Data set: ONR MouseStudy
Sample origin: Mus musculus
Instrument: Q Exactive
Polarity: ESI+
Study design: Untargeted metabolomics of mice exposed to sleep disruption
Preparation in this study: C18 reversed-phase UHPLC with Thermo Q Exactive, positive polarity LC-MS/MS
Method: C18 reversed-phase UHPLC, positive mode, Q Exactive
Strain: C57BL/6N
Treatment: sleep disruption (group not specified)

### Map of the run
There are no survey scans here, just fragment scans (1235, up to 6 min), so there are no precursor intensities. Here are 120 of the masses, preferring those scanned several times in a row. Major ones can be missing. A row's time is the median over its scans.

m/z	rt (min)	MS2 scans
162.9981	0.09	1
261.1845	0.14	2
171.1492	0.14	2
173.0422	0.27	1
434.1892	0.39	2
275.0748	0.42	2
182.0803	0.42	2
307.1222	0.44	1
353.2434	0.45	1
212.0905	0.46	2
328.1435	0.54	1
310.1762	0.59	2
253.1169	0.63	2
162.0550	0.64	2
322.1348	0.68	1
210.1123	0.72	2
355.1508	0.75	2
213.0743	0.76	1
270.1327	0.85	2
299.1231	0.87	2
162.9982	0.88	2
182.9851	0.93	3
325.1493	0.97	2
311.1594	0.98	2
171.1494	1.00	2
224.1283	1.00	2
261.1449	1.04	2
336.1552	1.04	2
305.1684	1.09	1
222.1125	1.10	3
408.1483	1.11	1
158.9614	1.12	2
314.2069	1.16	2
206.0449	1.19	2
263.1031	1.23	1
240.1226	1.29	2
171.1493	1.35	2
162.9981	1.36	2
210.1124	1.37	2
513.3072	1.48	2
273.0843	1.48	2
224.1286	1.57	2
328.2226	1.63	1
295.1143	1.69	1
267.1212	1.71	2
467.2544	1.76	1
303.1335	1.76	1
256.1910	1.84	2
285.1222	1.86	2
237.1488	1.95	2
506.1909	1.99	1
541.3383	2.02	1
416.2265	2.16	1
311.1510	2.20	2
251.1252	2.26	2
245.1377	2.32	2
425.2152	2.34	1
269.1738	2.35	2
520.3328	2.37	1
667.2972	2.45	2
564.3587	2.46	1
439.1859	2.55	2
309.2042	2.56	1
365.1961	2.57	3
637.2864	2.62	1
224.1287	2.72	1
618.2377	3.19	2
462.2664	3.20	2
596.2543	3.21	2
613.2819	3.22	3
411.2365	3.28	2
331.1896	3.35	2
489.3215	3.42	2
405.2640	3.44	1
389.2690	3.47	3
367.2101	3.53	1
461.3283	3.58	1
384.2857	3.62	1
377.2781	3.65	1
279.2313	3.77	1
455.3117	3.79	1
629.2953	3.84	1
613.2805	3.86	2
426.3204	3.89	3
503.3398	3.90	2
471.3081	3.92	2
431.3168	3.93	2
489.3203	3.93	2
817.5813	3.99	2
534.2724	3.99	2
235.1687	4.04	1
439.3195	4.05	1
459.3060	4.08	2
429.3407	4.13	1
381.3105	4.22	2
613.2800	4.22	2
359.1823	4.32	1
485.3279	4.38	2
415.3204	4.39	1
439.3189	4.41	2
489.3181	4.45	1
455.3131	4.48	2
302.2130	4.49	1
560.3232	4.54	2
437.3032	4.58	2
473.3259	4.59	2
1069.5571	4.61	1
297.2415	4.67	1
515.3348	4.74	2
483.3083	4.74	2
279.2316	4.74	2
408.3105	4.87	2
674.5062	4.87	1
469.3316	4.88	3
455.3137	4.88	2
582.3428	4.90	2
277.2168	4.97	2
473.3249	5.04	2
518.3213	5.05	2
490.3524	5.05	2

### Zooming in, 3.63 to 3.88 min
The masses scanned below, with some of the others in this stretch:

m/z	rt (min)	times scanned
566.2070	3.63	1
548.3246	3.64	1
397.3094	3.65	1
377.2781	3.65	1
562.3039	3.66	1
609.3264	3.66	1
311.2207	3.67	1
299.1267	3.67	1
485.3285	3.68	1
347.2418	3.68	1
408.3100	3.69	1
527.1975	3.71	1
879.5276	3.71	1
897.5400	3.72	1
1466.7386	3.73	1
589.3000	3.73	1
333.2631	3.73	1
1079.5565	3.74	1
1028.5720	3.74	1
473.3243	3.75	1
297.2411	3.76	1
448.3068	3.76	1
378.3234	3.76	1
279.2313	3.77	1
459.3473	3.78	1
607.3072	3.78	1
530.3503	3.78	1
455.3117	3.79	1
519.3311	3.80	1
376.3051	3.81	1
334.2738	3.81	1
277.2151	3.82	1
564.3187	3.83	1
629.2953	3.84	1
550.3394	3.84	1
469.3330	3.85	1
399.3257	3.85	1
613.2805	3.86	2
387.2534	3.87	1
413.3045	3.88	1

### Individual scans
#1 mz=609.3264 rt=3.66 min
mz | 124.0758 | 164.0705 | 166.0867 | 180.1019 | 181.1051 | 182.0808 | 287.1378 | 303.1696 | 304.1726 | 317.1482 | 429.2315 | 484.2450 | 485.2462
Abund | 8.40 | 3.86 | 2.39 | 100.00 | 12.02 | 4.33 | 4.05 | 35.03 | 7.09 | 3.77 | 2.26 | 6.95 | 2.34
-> Likely formula C33H44N4O7 ([M+H]+, ion C33H45N4O7+). Confidence 0.87. Class: Tetrapyrroles and derivatives.
Peak assignments: 124.0758 C7H10NO+; 180.1019 C10H14NO2+; 182.0808 C9H12NO3+; 287.1378 C16H19N2O3+; 303.1696 C17H23N2O3+

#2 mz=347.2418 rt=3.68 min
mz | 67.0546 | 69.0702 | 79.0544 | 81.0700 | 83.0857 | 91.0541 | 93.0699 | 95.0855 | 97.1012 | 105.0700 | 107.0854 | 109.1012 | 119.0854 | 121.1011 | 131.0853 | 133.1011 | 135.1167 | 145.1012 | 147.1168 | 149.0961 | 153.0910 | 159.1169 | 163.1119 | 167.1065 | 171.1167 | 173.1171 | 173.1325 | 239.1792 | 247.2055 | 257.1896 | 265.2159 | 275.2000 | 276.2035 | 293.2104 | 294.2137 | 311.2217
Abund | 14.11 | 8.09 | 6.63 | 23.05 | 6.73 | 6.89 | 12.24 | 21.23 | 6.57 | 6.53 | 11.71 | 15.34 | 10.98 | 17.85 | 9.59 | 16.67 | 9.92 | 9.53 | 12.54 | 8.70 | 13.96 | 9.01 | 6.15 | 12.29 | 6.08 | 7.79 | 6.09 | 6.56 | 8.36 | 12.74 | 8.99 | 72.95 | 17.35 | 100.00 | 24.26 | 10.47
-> Likely formula C18H34O6 ([M+H]+, ion C18H35O6+). Confidence 1.00. Class: Fatty Acyls.
Peak assignments: 67.0546 C5H7+; 69.0702 C5H9+; 79.0544 C6H7+; 81.0700 C6H9+; 83.0857 C6H11+; 91.0541 C7H7+; 93.0699 C7H9+; 95.0855 C7H11+; 97.1012 C7H13+; 105.0700 C8H9+; 107.0854 C8H11+; 109.1012 C8H13+; 119.0854 C9H11+; 131.0853 C10H11+; 133.1011 C10H13+; 135.1167 C10H15+; 145.1012 C11H13+; 147.1168 C11H15+; 149.0961 C10H13O+; 153.0910 C9H13O2+; 159.1169 C12H15+; 163.1119 C11H15O+; 167.1065 C10H15O2+; 171.1167 C13H15+; 173.1171 C9H17O3+; 173.1325 C13H17+; 247.2055 C17H27O+; 257.1896 C18H25O+; 265.2159 C17H29O2+; 275.2000 C18H27O2+; 293.2104 C18H29O3+; 311.2217 C18H31O4+

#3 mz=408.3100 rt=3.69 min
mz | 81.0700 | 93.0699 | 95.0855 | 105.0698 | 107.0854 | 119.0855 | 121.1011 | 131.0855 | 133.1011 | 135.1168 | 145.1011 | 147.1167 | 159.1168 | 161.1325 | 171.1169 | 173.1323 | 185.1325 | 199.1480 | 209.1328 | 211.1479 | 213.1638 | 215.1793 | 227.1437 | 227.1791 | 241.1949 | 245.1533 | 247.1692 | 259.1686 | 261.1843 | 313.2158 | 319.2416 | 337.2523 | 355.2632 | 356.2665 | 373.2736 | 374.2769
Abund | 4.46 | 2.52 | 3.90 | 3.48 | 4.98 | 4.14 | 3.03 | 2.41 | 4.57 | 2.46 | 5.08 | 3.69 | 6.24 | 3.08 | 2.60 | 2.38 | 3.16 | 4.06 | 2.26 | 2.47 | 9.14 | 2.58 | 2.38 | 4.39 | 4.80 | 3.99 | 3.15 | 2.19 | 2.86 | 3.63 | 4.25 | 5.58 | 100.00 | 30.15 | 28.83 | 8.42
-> Tentatively 7alpha-hydroxy-3-oxo-5beta-cholan-24-oate, CC(CCC(=O)O)C1CCC2C3C(O)CC4CC(=O)CCC4(C)C3CCC12C or a related isomer (C24H38O4, [M+NH4]+). Confidence 0.69. Class: Steroids and steroid derivatives.
Peak assignments: 81.0700 C6H9+; 107.0854 C8H11+; 119.0855 C9H11+; 133.1011 C10H13+; 145.1011 C11H13+; 159.1168 C12H15+; 199.1480 C15H19+; 213.1638 C16H21+; 319.2416 C24H31+; 337.2523 C24H33O+; 355.2632 C24H35O2+; 373.2736 C24H37O3+

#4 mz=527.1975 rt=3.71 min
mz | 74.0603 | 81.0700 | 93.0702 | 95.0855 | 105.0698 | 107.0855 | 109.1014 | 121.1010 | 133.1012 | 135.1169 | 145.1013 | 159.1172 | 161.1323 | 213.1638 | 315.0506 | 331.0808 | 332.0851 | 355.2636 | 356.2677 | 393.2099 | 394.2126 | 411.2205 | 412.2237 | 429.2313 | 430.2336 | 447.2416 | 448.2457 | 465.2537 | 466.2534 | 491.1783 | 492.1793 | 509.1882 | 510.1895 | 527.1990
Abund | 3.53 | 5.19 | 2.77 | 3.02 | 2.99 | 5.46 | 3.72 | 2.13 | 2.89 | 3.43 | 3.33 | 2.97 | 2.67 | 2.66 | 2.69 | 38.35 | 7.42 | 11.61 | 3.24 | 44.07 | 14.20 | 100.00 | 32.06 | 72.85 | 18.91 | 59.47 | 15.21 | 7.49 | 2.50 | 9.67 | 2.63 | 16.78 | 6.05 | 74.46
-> Mass differences fit H2O to 509.1882, SO3 to 447.2416. Fragments with one fitting formula: 107.0855 C8H11+, 81.0700 C6H9+. Formula: undetermined. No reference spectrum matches.

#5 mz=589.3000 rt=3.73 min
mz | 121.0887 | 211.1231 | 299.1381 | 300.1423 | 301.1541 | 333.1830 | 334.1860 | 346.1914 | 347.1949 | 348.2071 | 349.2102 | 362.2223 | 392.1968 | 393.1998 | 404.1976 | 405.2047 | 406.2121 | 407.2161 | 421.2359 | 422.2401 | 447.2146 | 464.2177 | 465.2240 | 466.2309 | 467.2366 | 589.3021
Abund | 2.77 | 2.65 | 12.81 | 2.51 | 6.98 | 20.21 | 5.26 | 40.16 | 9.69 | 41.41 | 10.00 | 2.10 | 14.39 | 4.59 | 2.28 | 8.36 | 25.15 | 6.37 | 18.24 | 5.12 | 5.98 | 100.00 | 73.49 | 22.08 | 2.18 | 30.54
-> Likely formula C33H40N4O6 ([M+H]+, ion C33H41N4O6+). Confidence 0.83. Class: Tetrapyrroles and derivatives.
Peak assignments: 299.1381 C17H19N2O3+; 301.1541 C17H21N2O3+; 346.1914 C22H24N3O+; 348.2071 C22H26N3O+; 392.1968 C23H26N3O3+; 406.2121 C24H28N3O3+; 447.2146 C28H31O5+; 464.2177 C26H30N3O5+; 465.2240 C28H33O6+; 466.2309 C26H32N3O5+; 589.3021 C33H41N4O6+ (precursor)
Ranked candidates for C33H40N4O6 [M+H]+: CC=C1C(=CC2=NC(=Cc3[nH]c(CC4NC(=O)C(CC)=C4C)c(C)c3CCC(=O)O)C(CCC(=O)O)=C2C)NC(=O)C1C (in silico) 10%; not listed 90%

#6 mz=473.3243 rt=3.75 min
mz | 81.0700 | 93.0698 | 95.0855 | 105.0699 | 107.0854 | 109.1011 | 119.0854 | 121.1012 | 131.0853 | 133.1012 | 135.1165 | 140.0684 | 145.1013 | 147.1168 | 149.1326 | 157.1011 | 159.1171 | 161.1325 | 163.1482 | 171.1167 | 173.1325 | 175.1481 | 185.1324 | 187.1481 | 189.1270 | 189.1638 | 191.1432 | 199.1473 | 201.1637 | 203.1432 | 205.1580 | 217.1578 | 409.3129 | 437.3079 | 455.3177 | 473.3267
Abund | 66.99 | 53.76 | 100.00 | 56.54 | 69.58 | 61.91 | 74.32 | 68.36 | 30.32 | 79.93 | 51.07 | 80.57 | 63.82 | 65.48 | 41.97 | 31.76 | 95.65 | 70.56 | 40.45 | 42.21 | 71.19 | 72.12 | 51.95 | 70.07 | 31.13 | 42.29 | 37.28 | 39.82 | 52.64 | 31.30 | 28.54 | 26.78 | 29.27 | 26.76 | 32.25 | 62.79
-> Fragments with one fitting formula: 173.1325 C13H17+, 171.1167 C13H15+, 163.1482 C12H19+, 161.1325 C12H17+, 159.1171 C12H15+, 157.1011 C12H13+, 149.1326 C11H17+, 147.1168 C11H15+, 145.1013 C11H13+, 135.1165 C10H15+, 133.1012 C10H13+, 131.0853 C10H11+, 119.0854 C9H11+, 109.1011 C8H13+, 107.0854 C8H11+, 105.0699 C8H9+, 95.0855 C7H11+, 93.0698 C7H9+, 81.0700 C6H9+. Formula: undetermined. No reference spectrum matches.

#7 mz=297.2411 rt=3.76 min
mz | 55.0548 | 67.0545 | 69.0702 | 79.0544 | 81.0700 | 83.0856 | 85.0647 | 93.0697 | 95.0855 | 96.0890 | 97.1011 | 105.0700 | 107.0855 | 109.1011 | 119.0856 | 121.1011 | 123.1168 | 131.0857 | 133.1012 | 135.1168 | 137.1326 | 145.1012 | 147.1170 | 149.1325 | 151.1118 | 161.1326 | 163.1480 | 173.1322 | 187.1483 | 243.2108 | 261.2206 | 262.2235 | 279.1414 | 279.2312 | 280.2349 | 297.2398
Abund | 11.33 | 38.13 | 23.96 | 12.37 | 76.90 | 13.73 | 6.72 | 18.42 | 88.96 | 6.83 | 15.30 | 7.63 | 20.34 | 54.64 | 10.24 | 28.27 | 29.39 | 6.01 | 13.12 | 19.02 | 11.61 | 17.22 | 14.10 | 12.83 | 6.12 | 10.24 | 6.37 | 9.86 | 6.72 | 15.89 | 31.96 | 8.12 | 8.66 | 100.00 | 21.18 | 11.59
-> A weak lead: FA 18:1;O2, C18H34O4, [M+H-H2O]+. Confidence 0.55.
Peak assignments: 55.0548 C4H7+; 67.0545 C5H7+; 69.0702 C5H9+; 79.0544 C6H7+; 81.0700 C6H9+; 83.0856 C6H11+; 85.0647 C5H9O+; 93.0697 C7H9+; 95.0855 C7H11+; 97.1011 C7H13+; 105.0700 C8H9+; 107.0855 C8H11+; 109.1011 C8H13+; 119.0856 C9H11+; 123.1168 C9H15+; 131.0857 C10H11+; 133.1012 C10H13+; 135.1168 C10H15+; 137.1326 C10H17+; 145.1012 C11H13+; 147.1170 C11H15+; 149.1325 C11H17+; 151.1118 C10H15O+; 161.1326 C12H17+; 163.1480 C12H19+; 243.2108 C18H27+; 261.2206 C18H29O+; 279.2312 C18H31O2+; 297.2398 C18H33O3+ (precursor)

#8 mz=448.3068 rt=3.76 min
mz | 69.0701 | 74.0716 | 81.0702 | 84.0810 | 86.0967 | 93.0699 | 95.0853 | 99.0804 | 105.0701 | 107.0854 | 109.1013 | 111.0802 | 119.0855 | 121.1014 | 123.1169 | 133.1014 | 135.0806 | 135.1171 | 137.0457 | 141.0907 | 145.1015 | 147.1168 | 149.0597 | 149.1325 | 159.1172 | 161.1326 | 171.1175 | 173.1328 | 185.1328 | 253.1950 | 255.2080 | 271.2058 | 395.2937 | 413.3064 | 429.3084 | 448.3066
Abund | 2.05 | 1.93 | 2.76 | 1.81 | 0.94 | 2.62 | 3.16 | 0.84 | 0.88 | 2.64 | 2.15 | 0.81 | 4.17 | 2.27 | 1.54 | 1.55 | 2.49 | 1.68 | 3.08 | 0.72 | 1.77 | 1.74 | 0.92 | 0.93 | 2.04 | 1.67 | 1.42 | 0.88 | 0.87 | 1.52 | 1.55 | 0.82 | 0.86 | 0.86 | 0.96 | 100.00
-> Tentative composition C26H42NO5+. This scan alone may not settle the call. Confidence 0.77.
Peak assignments: 69.0701 C5H9+; 81.0702 C6H9+; 84.0810 C5H10N+; 86.0967 C5H12N+; 93.0699 C7H9+; 95.0853 C7H11+; 99.0804 C6H11O+; 105.0701 C8H9+; 107.0854 C8H11+; 109.1013 C8H13+; 111.0802 C7H11O+; 119.0855 C9H11+; 123.1169 C9H15+; 133.1014 C10H13+; 135.0806 C9H11O+; 135.1171 C10H15+; 141.0907 C8H13O2+; 145.1015 C11H13+; 147.1168 C11H15+; 149.0597 C9H9O2+; 149.1325 C11H17+; 159.1172 C12H15+; 161.1326 C12H17+; 171.1175 C13H15+; 173.1328 C13H17+; 185.1328 C14H17+; 253.1950 C19H25+; 271.2058 C19H27O+; 448.3066 C26H42NO5+ (precursor)

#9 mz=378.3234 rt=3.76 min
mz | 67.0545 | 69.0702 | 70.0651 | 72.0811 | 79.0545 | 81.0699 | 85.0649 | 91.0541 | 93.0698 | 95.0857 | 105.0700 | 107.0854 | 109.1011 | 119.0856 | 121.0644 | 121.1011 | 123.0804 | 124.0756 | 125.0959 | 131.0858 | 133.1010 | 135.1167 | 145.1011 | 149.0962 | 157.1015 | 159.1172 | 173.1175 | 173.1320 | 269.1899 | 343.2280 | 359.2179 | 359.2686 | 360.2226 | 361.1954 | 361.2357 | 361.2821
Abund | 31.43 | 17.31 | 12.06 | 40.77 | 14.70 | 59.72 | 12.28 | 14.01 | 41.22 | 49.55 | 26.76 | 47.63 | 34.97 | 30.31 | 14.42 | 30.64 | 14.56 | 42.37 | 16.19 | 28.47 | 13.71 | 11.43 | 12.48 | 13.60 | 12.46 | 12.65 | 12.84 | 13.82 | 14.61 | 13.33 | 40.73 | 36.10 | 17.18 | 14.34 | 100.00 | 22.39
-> Fragments with one fitting formula: 173.1320 C13H17+, 159.1172 C12H15+, 157.1015 C12H13+, 145.1011 C11H13+, 135.1167 C10H15+, 133.1010 C10H13+, 131.0858 C10H11+, 119.0856 C9H11+, 109.1011 C8H13+, 107.0854 C8H11+, 105.0700 C8H9+, 95.0857 C7H11+, 93.0698 C7H9+, 91.0541 C7H7+, 81.0699 C6H9+, 79.0545 C6H7+, 72.0811 C4H10N+, 70.0651 C4H8N+, 69.0702 C5H9+, 67.0545 C5H7+. Formula: undetermined. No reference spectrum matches.

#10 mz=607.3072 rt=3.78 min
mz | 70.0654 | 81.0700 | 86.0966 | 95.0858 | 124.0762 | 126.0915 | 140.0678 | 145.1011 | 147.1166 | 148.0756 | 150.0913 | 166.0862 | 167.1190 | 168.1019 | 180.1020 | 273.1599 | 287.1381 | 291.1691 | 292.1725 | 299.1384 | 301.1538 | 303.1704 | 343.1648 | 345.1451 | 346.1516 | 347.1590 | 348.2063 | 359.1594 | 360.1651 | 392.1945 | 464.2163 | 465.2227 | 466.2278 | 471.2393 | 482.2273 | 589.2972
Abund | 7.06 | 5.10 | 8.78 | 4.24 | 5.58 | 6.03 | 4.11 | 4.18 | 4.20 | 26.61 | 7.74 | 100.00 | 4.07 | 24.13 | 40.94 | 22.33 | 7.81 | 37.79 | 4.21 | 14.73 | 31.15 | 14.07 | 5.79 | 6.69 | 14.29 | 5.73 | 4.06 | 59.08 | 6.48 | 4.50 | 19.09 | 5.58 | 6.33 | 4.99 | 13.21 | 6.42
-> Likely formula C33H42N4O7 ([M+H]+, ion C33H43N4O7+). Confidence 0.87. Class: Tetrapyrroles and derivatives.
Peak assignments: 70.0654 C4H8N+; 81.0700 C6H9+; 86.0966 C5H12N+; 95.0858 C7H11+; 124.0762 C7H10NO+; 126.0915 C7H12NO+; 145.1011 C11H13+; 147.1166 C11H15+; 148.0756 C9H10NO+; 150.0913 C9H12NO+; 166.0862 C9H12NO2+; 167.1190 C9H15N2O+; 168.1019 C9H14NO2+; 180.1020 C10H14NO2+; 273.1599 C16H21N2O2+; 287.1381 C16H19N2O3+; 291.1691 C16H23N2O3+; 299.1384 C17H19N2O3+; 301.1538 C17H21N2O3+; 303.1704 C17H23N2O3+; 343.1648 C19H23N2O4+; 345.1451 C18H21N2O5+; 346.1516 C18H22N2O5+•; 347.1590 C18H23N2O5+; 348.2063 C22H26N3O+; 359.1594 C19H23N2O5+; 464.2163 C26H30N3O5+; 482.2273 C26H32N3O6+

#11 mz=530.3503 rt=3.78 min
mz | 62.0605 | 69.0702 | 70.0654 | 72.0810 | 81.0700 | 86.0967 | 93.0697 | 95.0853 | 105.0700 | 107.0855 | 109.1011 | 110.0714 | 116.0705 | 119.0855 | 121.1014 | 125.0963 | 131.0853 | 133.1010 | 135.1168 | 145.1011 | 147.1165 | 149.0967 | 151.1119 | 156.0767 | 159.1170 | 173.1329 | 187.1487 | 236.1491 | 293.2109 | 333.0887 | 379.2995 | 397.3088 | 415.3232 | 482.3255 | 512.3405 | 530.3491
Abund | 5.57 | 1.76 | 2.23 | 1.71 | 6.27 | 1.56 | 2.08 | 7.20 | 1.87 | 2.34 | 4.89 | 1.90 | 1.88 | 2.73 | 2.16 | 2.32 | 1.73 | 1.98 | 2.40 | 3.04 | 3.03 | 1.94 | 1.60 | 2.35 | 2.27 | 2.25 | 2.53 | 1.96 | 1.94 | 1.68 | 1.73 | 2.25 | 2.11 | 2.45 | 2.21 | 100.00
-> Tentative composition C28H52NO6S+. This scan alone may not settle the call. Confidence 0.77.
Peak assignments: 62.0605 C2H8NO+; 69.0702 C5H9+; 70.0654 C4H8N+; 72.0810 C4H10N+; 81.0700 C6H9+; 86.0967 C5H12N+; 93.0697 C7H9+; 95.0853 C7H11+; 105.0700 C8H9+; 107.0855 C8H11+; 109.1011 C8H13+; 116.0705 C5H10NO2+; 119.0855 C9H11+; 125.0963 C8H13O+; 131.0853 C10H11+; 133.1010 C10H13+; 135.1168 C10H15+; 145.1011 C11H13+; 147.1165 C11H15+; 149.0967 C10H13O+; 151.1119 C10H15O+; 159.1170 C12H15+; 173.1329 C13H17+; 187.1487 C14H19+; 236.1491 C10H22NO5+; 293.2109 C18H29O3+; 379.2995 C27H39O+; 397.3088 C27H41O2+; 512.3405 C28H50NO5S+; 530.3491 C28H52NO6S+ (precursor)

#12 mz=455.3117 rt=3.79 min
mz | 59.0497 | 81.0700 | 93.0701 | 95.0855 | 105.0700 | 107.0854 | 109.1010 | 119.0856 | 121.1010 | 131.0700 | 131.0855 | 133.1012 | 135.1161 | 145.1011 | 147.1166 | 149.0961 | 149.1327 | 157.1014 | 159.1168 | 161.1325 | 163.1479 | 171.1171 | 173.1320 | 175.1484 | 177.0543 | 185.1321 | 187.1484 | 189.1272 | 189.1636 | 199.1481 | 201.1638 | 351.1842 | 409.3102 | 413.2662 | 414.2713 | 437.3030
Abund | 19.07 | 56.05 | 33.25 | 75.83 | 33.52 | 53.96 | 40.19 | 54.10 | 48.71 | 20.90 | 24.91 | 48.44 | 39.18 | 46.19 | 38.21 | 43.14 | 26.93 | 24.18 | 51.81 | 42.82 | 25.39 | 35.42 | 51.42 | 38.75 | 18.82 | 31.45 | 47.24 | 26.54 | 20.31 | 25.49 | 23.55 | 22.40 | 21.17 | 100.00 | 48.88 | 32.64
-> Tentative composition C29H43O4+. This scan alone may not settle the call. Confidence 0.65.
Peak assignments: 59.0497 C3H7O+; 81.0700 C6H9+; 93.0701 C7H9+; 95.0855 C7H11+; 105.0700 C8H9+; 107.0854 C8H11+; 109.1010 C8H13+; 119.0856 C9H11+; 131.0700 C6H11O3+; 131.0855 C10H11+; 133.1012 C10H13+; 135.1161 C10H15+; 145.1011 C11H13+; 147.1166 C11H15+; 149.0961 C10H13O+; 149.1327 C11H17+; 157.1014 C12H13+; 159.1168 C12H15+; 161.1325 C12H17+; 163.1479 C12H19+; 171.1171 C13H15+; 173.1320 C13H17+; 175.1484 C13H19+; 177.0543 C10H9O3+; 185.1321 C14H17+; 187.1484 C14H19+; 189.1272 C13H17O+; 189.1636 C14H21+; 199.1481 C15H19+; 201.1638 C15H21+; 409.3102 C28H41O2+; 413.2662 C26H37O4+; 437.3030 C29H41O3+

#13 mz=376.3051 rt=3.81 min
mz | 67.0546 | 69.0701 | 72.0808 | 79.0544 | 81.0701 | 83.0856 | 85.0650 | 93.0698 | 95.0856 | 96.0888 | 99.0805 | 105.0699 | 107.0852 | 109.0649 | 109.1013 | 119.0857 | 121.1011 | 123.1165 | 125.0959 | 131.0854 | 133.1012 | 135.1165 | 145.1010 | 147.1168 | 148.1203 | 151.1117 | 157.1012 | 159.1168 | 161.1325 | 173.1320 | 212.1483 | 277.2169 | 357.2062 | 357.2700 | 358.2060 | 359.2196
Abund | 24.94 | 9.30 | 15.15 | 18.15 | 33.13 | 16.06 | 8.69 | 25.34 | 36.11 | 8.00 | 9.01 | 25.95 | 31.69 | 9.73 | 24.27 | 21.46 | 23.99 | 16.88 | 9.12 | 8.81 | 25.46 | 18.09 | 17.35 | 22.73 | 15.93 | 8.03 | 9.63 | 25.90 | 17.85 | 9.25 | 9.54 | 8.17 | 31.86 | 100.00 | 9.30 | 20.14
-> Tentative composition C20H42NO5+. This scan alone may not settle the call. Confidence 0.76.
Peak assignments: 67.0546 C5H7+; 69.0701 C5H9+; 72.0808 C4H10N+; 79.0544 C6H7+; 81.0701 C6H9+; 83.0856 C6H11+; 85.0650 C5H9O+; 93.0698 C7H9+; 95.0856 C7H11+; 99.0805 C6H11O+; 105.0699 C8H9+; 107.0852 C8H11+; 109.0649 C7H9O+; 109.1013 C8H13+; 119.0857 C9H11+; 123.1165 C9H15+; 125.0959 C8H13O+; 131.0854 C10H11+; 133.1012 C10H13+; 135.1165 C10H15+; 145.1010 C11H13+; 147.1168 C11H15+; 151.1117 C10H15O+; 157.1012 C12H13+; 159.1168 C12H15+; 161.1325 C12H17+; 173.1320 C13H17+; 277.2169 C18H29O2+

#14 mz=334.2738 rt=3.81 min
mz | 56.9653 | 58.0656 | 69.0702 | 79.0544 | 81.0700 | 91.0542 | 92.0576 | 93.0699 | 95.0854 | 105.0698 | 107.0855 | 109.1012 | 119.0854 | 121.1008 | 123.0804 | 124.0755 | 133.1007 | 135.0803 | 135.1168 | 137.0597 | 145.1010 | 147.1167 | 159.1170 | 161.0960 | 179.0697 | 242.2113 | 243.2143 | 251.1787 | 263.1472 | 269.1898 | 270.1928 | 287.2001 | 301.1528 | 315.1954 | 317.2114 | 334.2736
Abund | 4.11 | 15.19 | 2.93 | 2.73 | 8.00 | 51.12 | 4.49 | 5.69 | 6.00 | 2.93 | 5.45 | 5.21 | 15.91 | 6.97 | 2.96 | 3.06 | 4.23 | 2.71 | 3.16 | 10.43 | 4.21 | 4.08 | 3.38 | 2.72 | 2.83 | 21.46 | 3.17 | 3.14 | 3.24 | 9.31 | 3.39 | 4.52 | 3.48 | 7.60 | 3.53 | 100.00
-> Likely formula C21H36NO2 ([M]+, ion C21H36NO2+). Confidence 0.89.
Peak assignments: 58.0656 C3H8N+; 69.0702 C5H9+; 79.0544 C6H7+; 81.0700 C6H9+; 91.0542 C7H7+; 93.0699 C7H9+; 95.0854 C7H11+; 105.0698 C8H9+; 107.0855 C8H11+; 109.1012 C8H13+; 119.0854 C9H11+; 123.0804 C8H11O+; 124.0755 C7H10NO+; 133.1007 C10H13+; 135.0803 C9H11O+; 135.1168 C10H15+; 137.0597 C8H9O2+; 145.1010 C11H13+; 147.1167 C11H15+; 159.1170 C12H15+; 161.0960 C11H13O+; 242.2113 C14H28NO2+; 334.2736 C21H36NO2+ (precursor)
Ranked candidates for C21H36NO2 [M]+: C[N+](C)(CCCCCCCCCCCC(=O)O)Cc1ccccc1 (in silico) 22%; not listed 78%

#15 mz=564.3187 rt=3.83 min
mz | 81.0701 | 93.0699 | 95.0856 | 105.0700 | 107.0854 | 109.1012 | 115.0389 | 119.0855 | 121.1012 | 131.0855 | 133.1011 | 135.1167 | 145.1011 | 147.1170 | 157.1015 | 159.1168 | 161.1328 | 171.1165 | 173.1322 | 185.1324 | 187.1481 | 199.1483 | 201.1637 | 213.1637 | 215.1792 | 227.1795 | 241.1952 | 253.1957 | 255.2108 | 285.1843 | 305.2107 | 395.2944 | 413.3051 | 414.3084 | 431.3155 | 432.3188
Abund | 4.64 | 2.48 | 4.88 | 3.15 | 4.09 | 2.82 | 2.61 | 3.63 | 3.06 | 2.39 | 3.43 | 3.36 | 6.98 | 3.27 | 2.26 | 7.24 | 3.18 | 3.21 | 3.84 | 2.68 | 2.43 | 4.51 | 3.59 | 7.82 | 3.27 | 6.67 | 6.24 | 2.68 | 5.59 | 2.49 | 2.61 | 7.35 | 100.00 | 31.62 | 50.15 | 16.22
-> Likely formula C27H46O9S ([M+NH4]+, ion C27H50NO9S+).

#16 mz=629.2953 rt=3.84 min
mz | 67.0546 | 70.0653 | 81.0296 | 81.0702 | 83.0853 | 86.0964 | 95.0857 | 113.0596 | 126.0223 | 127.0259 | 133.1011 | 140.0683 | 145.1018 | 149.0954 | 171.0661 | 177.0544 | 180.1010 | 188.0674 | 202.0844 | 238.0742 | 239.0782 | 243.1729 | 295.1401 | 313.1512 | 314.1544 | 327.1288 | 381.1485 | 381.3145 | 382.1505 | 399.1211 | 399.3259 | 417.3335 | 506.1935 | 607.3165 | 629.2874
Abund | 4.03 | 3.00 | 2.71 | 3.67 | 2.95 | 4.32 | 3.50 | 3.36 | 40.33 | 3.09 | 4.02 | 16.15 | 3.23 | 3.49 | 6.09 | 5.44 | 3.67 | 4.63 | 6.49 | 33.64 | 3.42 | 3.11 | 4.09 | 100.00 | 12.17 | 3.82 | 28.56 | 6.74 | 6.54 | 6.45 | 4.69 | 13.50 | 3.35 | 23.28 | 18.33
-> Tentative composition C33H42N4NaO7+. Confidence 0.84. Class: Tetrapyrroles and derivatives. This ion alone may not settle the call.
Peak assignments: 67.0546 C5H7+; 86.0964 C5H12N+; 133.1011 C10H13+; 140.0683 C5H11NNaO2+; 177.0544 C10H9O3+; 202.0844 C10H13NNaO2+; 629.2874 C33H42N4NaO7+ (precursor)

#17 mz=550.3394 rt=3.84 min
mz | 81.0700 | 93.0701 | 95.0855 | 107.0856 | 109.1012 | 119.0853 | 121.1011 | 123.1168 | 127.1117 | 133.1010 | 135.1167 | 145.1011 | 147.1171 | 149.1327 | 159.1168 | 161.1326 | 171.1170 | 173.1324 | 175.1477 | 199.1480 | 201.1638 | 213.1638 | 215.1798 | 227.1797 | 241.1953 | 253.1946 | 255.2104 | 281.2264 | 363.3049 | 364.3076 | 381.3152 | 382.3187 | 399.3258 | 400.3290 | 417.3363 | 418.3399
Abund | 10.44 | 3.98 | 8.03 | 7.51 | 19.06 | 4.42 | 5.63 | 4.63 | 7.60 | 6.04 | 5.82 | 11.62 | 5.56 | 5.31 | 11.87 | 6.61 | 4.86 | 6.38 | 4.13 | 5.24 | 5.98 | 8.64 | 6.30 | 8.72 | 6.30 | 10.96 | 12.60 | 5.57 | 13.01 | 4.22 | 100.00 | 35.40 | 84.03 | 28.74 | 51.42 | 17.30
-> Likely formula C27H48O8S ([M+NH4]+, ion C27H52NO8S+).

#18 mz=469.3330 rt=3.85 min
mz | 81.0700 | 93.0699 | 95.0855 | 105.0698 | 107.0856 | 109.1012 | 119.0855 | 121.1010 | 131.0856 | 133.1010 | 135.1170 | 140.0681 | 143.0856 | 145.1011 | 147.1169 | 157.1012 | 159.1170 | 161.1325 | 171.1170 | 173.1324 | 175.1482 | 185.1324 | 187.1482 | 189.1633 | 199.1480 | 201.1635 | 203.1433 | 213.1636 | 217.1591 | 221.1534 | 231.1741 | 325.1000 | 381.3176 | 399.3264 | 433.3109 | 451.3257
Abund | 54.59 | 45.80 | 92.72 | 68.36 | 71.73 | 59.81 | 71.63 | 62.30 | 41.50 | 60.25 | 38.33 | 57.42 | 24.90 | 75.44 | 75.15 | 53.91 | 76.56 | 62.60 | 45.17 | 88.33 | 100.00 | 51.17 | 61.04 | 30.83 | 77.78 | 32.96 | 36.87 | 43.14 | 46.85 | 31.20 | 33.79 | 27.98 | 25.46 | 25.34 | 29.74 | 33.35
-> Mass differences fit 2 H2O to 433.3109. Fragments with one fitting formula: 173.1324 C13H17+, 171.1170 C13H15+, 161.1325 C12H17+, 159.1170 C12H15+, 157.1012 C12H13+, 147.1169 C11H15+, 145.1011 C11H13+, 143.0856 C11H11+, 135.1170 C10H15+, 133.1010 C10H13+, 131.0856 C10H11+, 119.0855 C9H11+, 109.1012 C8H13+, 107.0856 C8H11+, 105.0698 C8H9+, 95.0855 C7H11+, 93.0699 C7H9+, 81.0700 C6H9+. Formula: undetermined. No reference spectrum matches.

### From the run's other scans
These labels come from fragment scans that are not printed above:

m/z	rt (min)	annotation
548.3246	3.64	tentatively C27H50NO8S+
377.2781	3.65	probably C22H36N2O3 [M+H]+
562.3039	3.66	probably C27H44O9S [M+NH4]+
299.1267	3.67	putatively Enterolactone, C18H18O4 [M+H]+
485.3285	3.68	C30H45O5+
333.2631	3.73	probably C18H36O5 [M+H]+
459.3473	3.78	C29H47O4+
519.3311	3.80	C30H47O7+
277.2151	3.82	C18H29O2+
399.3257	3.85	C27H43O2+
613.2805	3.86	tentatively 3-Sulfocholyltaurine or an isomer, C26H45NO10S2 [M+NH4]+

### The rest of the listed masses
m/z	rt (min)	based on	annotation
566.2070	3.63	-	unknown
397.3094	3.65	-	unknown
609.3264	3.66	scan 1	probably C33H44N4O7 [M+H]+
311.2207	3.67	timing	probably [M+H-2H2O]+ of the molecule that gives 347.2418 (C18H34O6)
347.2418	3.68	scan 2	probably C18H34O6 [M+H]+
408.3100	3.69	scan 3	tentatively 7alpha-hydroxy-3-oxo-5beta-cholan-24-oate or an isomer, C24H38O4 [M+NH4]+
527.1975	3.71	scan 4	unknown
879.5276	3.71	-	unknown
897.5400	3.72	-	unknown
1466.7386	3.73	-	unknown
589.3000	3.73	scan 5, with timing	probably [M+H-H2O]+ of the molecule that gives 607.3072 (C33H42N4O7)
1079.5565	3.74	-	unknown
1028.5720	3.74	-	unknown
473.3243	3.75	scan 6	unknown
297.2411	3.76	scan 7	tentatively FA 18:1;O2, C18H34O4 [M+H-H2O]+
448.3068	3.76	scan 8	tentatively C26H42NO5+
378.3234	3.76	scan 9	unknown
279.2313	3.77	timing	probably [M+H-2H2O]+ of the molecule that gives 297.2411 (tentatively FA 18:1;O2)
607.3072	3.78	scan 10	probably C33H42N4O7 [M+H]+
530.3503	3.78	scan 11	tentatively C28H52NO6S+
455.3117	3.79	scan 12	tentatively C29H43O4+
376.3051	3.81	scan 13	tentatively C20H42NO5+
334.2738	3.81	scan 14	probably C21H36NO2 [M]+
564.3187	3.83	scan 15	probably C27H46O9S [M+NH4]+
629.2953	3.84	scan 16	tentatively C33H42N4NaO7+
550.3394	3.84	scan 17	probably C27H48O8S [M+NH4]+
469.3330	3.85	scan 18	unknown
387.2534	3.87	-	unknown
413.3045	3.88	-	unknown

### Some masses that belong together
- At 3.68 min, 2 masses probably come from one molecule, C18H34O6: 347.2418 [M+H]+ and 311.2207 [M+H-2H2O]+.
- At 3.76 min, 2 masses probably come from one molecule, tentatively FA 18:1;O2 (C18H34O4): 297.2411 [M+H-H2O]+ and 279.2313 [M+H-2H2O]+.
- At 3.78 min, 2 masses probably come from one molecule, C33H42N4O7: 607.3072 [M+H]+ and 589.3000 [M+H-H2O]+.